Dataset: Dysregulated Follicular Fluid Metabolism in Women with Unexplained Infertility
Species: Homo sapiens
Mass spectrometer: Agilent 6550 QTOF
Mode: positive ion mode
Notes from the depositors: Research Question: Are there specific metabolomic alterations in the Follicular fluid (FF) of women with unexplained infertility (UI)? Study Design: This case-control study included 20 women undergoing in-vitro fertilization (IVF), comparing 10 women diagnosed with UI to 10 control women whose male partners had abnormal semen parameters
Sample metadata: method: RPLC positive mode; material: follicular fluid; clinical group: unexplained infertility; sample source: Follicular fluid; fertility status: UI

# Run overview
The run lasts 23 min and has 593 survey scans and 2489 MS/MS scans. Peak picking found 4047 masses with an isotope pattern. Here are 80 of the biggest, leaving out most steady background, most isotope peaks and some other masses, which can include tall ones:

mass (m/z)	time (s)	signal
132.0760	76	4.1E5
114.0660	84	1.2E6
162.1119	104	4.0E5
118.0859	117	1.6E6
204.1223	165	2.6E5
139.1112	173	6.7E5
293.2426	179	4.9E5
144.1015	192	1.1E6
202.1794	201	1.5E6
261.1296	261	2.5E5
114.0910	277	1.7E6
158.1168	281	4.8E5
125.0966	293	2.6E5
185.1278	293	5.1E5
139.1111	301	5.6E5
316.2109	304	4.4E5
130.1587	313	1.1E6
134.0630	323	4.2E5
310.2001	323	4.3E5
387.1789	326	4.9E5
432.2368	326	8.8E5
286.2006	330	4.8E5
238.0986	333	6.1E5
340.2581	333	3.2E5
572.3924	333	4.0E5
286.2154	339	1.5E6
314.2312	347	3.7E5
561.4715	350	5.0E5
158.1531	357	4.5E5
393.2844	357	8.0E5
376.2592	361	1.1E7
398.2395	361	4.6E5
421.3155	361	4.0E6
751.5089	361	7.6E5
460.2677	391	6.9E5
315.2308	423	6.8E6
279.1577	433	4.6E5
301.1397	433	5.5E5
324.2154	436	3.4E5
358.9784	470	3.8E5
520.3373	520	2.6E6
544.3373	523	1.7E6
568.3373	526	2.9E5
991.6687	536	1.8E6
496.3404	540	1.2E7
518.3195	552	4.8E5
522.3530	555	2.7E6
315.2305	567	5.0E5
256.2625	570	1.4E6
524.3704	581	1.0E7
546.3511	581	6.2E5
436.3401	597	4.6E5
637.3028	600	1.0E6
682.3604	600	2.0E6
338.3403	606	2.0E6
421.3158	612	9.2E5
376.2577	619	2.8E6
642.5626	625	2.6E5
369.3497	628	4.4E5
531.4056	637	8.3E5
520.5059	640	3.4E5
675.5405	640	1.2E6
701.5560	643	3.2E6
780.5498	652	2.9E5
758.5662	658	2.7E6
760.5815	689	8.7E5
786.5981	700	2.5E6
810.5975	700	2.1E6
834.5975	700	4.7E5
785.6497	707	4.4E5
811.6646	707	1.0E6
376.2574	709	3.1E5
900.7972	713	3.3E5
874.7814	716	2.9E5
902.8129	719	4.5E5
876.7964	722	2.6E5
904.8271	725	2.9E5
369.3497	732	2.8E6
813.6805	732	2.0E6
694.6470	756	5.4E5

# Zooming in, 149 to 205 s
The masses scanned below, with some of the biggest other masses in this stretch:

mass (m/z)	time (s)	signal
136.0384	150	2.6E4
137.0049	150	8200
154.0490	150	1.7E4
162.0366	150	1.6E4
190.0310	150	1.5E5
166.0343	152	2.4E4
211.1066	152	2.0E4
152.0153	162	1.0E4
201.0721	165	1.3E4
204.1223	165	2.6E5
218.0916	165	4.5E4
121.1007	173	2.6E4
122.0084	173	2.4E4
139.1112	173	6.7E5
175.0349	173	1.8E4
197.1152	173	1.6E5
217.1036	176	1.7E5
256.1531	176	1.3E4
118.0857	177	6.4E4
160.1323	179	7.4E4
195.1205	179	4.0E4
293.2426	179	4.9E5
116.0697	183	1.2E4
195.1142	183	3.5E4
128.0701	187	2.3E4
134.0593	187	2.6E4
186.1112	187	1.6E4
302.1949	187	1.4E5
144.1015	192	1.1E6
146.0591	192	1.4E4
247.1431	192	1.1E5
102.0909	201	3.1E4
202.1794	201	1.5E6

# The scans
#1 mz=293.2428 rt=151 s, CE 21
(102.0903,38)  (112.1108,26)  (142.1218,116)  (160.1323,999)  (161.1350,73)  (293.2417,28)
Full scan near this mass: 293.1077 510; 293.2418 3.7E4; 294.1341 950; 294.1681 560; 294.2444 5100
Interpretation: Tentatively Edetol, CC(O)CN(CCN(CC(C)O)CC(C)O)CC(C)O (C14H32N2O4, [M+H]+). (p = 0.53).
Candidates for C14H32N2O4 [M+H]+, with the chance of each: 0.53 Edetol, CC(O)CN(CCN(CC(C)O)CC(C)O)CC(C)O; 0.47 something else
Assigned peaks: 293.2417 = C14H33N2O4+ precursor; 160.1323 = C8H18NO2+; 142.1218 = C8H16NO+

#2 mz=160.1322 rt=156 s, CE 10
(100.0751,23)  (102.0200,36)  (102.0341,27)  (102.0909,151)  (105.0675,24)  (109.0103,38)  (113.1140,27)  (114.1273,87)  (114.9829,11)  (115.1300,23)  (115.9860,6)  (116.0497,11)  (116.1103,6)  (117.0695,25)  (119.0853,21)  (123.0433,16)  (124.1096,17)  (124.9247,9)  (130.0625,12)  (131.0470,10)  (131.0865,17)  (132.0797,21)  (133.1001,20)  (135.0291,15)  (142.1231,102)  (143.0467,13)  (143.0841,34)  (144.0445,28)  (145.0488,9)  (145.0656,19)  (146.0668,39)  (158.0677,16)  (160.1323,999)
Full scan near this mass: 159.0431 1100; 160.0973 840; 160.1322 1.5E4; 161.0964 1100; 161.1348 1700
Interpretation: Elutes with scan 1, whose fragments include this mass, so it may be a piece broken off in the ion source. Without that clue: The ion is C8H18NO2+.

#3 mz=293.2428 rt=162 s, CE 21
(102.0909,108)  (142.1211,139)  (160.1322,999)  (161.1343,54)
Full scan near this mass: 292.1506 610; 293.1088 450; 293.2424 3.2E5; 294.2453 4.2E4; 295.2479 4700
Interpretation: Tentatively Edetol, CC(O)CN(CCN(CC(C)O)CC(C)O)CC(C)O (C14H32N2O4, [M+H]+). (p = 0.53).
Candidates for C14H32N2O4 [M+H]+, with the chance of each: 0.53 Edetol, CC(O)CN(CCN(CC(C)O)CC(C)O)CC(C)O; 0.47 something else
Assigned peaks: 160.1322 = C8H18NO2+; 142.1211 = C8H16NO+; 102.0909 = C5H12NO+

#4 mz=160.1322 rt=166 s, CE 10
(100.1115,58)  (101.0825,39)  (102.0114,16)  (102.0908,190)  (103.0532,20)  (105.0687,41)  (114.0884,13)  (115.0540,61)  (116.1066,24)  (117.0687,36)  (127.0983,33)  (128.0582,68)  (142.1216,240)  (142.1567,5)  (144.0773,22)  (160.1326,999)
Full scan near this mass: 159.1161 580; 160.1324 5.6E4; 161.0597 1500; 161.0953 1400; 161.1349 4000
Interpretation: This mass peaks at the same time as that of scan 1, whose fragments include this mass, so it may be a piece broken off in the ion source. From this scan alone: The ion is C8H18NO2+. Possibly formed in the source. (p = 0.97).
Assigned peaks: 160.1326 = C8H18NO2+ precursor; 142.1216 = C8H16NO+ (loss of H2O); 116.1066 = C6H14NO+ (loss of C2H4O); 102.0908 = C5H12NO+ (loss of C3H6O); 100.1115 = C6H14N+ (loss of C2H4O2)

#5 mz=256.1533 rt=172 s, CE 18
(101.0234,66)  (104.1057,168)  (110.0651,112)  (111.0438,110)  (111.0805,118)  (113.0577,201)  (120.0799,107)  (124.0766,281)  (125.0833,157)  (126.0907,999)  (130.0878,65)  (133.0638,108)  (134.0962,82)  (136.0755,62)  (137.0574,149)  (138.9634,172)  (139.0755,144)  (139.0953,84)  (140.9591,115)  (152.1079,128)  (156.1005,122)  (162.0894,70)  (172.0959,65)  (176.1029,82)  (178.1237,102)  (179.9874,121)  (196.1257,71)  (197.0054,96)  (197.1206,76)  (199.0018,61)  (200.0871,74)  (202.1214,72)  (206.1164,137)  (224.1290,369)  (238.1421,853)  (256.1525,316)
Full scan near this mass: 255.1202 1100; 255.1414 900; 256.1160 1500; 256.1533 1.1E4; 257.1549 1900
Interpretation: Best ion formula, uncertain: C13H22NO4+. (p = 0.82).
Assigned peaks: 256.1525 = C13H22NO4+ precursor; 238.1421 = C13H20NO3+ (loss of H2O); 206.1164 = C12H16NO2+; 202.1214 = C13H16NO+ (loss of 3 H2O); 172.0959 = C8H14NO3+ (loss of C5H8O); 156.1005 = C8H14NO2+; 139.0755 = C8H11O2+; 136.0755 = C8H10NO+; 134.0962 = C9H12N+; 133.0638 = C9H9O+; 126.0907 = C7H12NO+; 120.0799 = C8H10N+; 111.0805 = C7H11O+; 111.0438 = C6H7O2+; 104.1057 = C5H14NO+; 101.0234 = C4H5O3+

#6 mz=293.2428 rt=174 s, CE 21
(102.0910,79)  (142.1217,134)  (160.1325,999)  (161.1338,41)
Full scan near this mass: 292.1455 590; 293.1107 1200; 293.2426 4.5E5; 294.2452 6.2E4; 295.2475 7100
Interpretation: Tentatively Edetol, CC(O)CN(CCN(CC(C)O)CC(C)O)CC(C)O (C14H32N2O4, [M+H]+). (p = 0.53).
Candidates for C14H32N2O4 [M+H]+, with the chance of each: 0.53 Edetol, CC(O)CN(CCN(CC(C)O)CC(C)O)CC(C)O; 0.47 something else
Assigned peaks: 160.1325 = C8H18NO2+; 142.1217 = C8H16NO+; 102.0910 = C5H12NO+

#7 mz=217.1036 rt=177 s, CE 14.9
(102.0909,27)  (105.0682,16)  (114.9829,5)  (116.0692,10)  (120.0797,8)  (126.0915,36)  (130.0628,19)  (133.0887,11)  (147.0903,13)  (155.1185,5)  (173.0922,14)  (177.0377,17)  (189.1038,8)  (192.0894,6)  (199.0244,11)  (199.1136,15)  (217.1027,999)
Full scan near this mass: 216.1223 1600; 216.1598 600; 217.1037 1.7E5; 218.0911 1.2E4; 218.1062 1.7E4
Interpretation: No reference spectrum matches. No formula scored well. Low-mass fragments fit 147.0903 C9H11N2+, 120.0797 C8H10N+.

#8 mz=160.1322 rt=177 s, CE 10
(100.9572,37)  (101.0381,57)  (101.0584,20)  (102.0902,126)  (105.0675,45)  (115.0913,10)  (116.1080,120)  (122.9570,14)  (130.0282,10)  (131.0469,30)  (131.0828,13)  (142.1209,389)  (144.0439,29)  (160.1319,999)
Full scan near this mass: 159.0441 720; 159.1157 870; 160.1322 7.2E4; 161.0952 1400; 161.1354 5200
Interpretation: This mass peaks at the same time as that of scan 1, which has this ion among its fragments, so it may be a piece broken off in the ion source. Without that clue: The ion is C8H18NO2+. Possibly formed in the source. (p = 0.98).
Assigned peaks: 160.1319 = C8H18NO2+ precursor; 142.1209 = C8H16NO+ (loss of H2O); 102.0902 = C5H12NO+ (loss of C3H6O); 101.0584 = C5H9O2+ (loss of C3H9N)

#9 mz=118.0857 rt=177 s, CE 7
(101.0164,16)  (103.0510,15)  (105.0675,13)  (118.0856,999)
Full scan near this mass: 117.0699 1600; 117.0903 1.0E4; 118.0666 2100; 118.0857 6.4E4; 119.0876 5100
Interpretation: The ion is C5H12NO2+.

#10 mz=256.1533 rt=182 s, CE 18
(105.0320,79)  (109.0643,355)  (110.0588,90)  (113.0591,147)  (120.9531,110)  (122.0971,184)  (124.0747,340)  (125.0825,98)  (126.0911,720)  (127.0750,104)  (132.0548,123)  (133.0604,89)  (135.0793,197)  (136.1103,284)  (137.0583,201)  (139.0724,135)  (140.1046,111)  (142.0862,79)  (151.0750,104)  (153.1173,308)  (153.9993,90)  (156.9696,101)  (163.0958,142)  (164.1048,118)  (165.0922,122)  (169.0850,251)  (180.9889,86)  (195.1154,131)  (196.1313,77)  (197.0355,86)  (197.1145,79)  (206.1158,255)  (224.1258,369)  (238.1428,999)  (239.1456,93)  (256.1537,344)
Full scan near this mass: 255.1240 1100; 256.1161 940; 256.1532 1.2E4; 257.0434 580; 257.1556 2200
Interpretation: Best ion formula, uncertain: C13H22NO4+. (p = 0.82).
Assigned peaks: 256.1537 = C13H22NO4+ precursor; 238.1428 = C13H20NO3+ (loss of H2O); 224.1258 = C12H18NO3+ (loss of CH4O); 206.1158 = C12H16NO2+; 196.1313 = C11H18NO2+ (loss of C2H4O2); 169.0850 = C9H13O3+ (loss of C4H9NO); 163.0958 = C7H15O4+ (loss of C6H7N); 151.0750 = C9H11O2+; 142.0862 = C7H12NO2+; 137.0583 = C8H9O2+; 136.1103 = C9H14N+; 135.0793 = C9H11O+; 127.0750 = C7H11O2+; 126.0911 = C7H12NO+; 124.0747 = C7H10NO+; 113.0591 = C6H9O2+; 110.0588 = C6H8NO+; 109.0643 = C7H9O+; 105.0320 = C7H5O+

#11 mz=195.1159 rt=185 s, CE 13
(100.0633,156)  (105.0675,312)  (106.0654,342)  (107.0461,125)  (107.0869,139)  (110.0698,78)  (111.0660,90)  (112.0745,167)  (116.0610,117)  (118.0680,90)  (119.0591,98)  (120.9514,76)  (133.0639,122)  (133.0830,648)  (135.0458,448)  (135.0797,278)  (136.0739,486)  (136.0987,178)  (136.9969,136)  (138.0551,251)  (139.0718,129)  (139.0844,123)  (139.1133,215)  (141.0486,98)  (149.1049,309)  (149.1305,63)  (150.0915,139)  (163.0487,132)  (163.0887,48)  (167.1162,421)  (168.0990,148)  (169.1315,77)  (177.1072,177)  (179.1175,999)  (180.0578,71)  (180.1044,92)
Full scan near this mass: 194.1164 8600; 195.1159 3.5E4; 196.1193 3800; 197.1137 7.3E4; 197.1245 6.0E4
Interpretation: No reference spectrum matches. No formula scored well.

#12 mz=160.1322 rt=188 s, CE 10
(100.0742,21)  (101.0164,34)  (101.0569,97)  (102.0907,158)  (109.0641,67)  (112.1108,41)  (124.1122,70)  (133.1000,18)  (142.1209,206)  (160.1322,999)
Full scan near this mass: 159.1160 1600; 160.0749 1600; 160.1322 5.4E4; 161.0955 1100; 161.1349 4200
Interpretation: This mass peaks at the same time as that of scan 1, which has this ion among its fragments, so it may be a piece formed before the scan. Going by this scan only: The ion is C8H18NO2+. A better scan would help confirm this. (p = 0.92).
Assigned peaks: 160.1322 = C8H18NO2+ precursor; 142.1209 = C8H16NO+ (loss of H2O); 124.1122 = C8H14N+ (loss of 2 H2O); 112.1108 = C7H14N+ (loss of CH4O2); 102.0907 = C5H12NO+ (loss of C3H6O); 100.0742 = C5H10NO+ (loss of C3H8O)

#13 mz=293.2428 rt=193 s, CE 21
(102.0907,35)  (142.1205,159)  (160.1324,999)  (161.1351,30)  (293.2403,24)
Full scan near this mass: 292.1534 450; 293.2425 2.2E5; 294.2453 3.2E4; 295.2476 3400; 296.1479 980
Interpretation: Tentatively Edetol, CC(O)CN(CCN(CC(C)O)CC(C)O)CC(C)O (C14H32N2O4, [M+H]+). (p = 0.53). Class: Organonitrogen compounds.
Candidates for C14H32N2O4 [M+H]+, with the chance of each: 0.53 Edetol, CC(O)CN(CCN(CC(C)O)CC(C)O)CC(C)O; 0.47 something else
Assigned peaks: 293.2403 = C14H33N2O4+ precursor; 160.1324 = C8H18NO2+

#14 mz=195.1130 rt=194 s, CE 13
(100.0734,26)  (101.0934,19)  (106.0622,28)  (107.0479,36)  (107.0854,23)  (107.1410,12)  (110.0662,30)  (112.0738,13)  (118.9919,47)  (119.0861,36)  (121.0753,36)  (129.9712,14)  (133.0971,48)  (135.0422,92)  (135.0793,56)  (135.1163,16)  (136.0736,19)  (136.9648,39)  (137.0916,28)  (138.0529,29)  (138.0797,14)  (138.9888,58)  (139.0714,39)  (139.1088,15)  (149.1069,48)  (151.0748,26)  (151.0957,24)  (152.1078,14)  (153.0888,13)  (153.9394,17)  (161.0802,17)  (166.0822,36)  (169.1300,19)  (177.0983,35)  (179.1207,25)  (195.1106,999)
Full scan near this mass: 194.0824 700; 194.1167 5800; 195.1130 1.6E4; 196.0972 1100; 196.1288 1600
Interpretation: Best ion formula, uncertain: C10H15N2O2+. This spectrum alone may not be enough to confirm it.

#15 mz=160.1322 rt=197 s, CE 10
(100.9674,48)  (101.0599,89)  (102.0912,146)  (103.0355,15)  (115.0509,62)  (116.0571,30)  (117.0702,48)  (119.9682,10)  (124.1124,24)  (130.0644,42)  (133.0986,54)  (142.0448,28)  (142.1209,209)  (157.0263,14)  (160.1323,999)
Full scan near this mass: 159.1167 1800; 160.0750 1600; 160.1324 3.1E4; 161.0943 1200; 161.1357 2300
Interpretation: This mass peaks at the same time as that of scan 1, which has this ion among its fragments, so it may be a piece broken off in the ion source. Without that clue: The ion is C8H18NO2+. (p = 0.94).
Assigned peaks: 160.1323 = C8H18NO2+ precursor; 142.1209 = C8H16NO+ (loss of H2O); 102.0912 = C5H12NO+ (loss of C3H6O); 101.0599 = C5H9O2+ (loss of C3H9N)

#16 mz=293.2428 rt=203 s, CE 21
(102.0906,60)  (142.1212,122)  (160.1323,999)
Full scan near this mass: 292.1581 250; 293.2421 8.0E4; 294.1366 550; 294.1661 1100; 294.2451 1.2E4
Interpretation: Tentatively Edetol, CC(O)CN(CCN(CC(C)O)CC(C)O)CC(C)O (C14H32N2O4, [M+H]+). (p = 0.53).
Candidates for C14H32N2O4 [M+H]+, with the chance of each: 0.53 Edetol, CC(O)CN(CCN(CC(C)O)CC(C)O)CC(C)O; 0.47 something else
Assigned peaks: 160.1323 = C8H18NO2+; 142.1212 = C8H16NO+; 102.0906 = C5H12NO+

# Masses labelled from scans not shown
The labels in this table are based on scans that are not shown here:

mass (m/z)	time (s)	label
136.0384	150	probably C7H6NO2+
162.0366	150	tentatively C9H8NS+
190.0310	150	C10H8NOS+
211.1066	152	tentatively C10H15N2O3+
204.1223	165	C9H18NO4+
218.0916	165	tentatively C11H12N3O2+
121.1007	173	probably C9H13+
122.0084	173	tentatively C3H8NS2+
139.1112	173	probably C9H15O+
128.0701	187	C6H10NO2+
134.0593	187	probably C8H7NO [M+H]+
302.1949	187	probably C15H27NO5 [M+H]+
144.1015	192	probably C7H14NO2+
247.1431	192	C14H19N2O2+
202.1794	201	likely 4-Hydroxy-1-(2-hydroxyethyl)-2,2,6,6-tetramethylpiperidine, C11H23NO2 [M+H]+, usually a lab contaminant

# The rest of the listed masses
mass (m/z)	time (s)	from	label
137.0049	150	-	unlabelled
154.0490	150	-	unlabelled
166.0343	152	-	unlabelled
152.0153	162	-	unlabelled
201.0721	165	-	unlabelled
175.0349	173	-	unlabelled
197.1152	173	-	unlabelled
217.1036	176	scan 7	unlabelled
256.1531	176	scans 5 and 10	tentatively C13H22NO4+
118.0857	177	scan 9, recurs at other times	probably C5H12NO2+ (perhaps background, or a peak's tail)
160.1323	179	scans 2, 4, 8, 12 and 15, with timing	C8H18NO2+, probably an in-source fragment of the molecule that gives 293.2426 (tentatively Edetol), usually a lab contaminant
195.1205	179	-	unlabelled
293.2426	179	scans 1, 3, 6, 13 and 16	tentatively Edetol, C14H32N2O4 [M+H]+, usually a lab contaminant
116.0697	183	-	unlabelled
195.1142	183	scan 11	unlabelled
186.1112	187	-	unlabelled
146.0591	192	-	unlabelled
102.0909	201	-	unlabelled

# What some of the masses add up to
- At 179 s, 2 masses probably come from one molecule, tentatively Edetol (C14H32N2O4), usually a lab contaminant: 293.2426 [M+H]+ and 160.1323 fragment.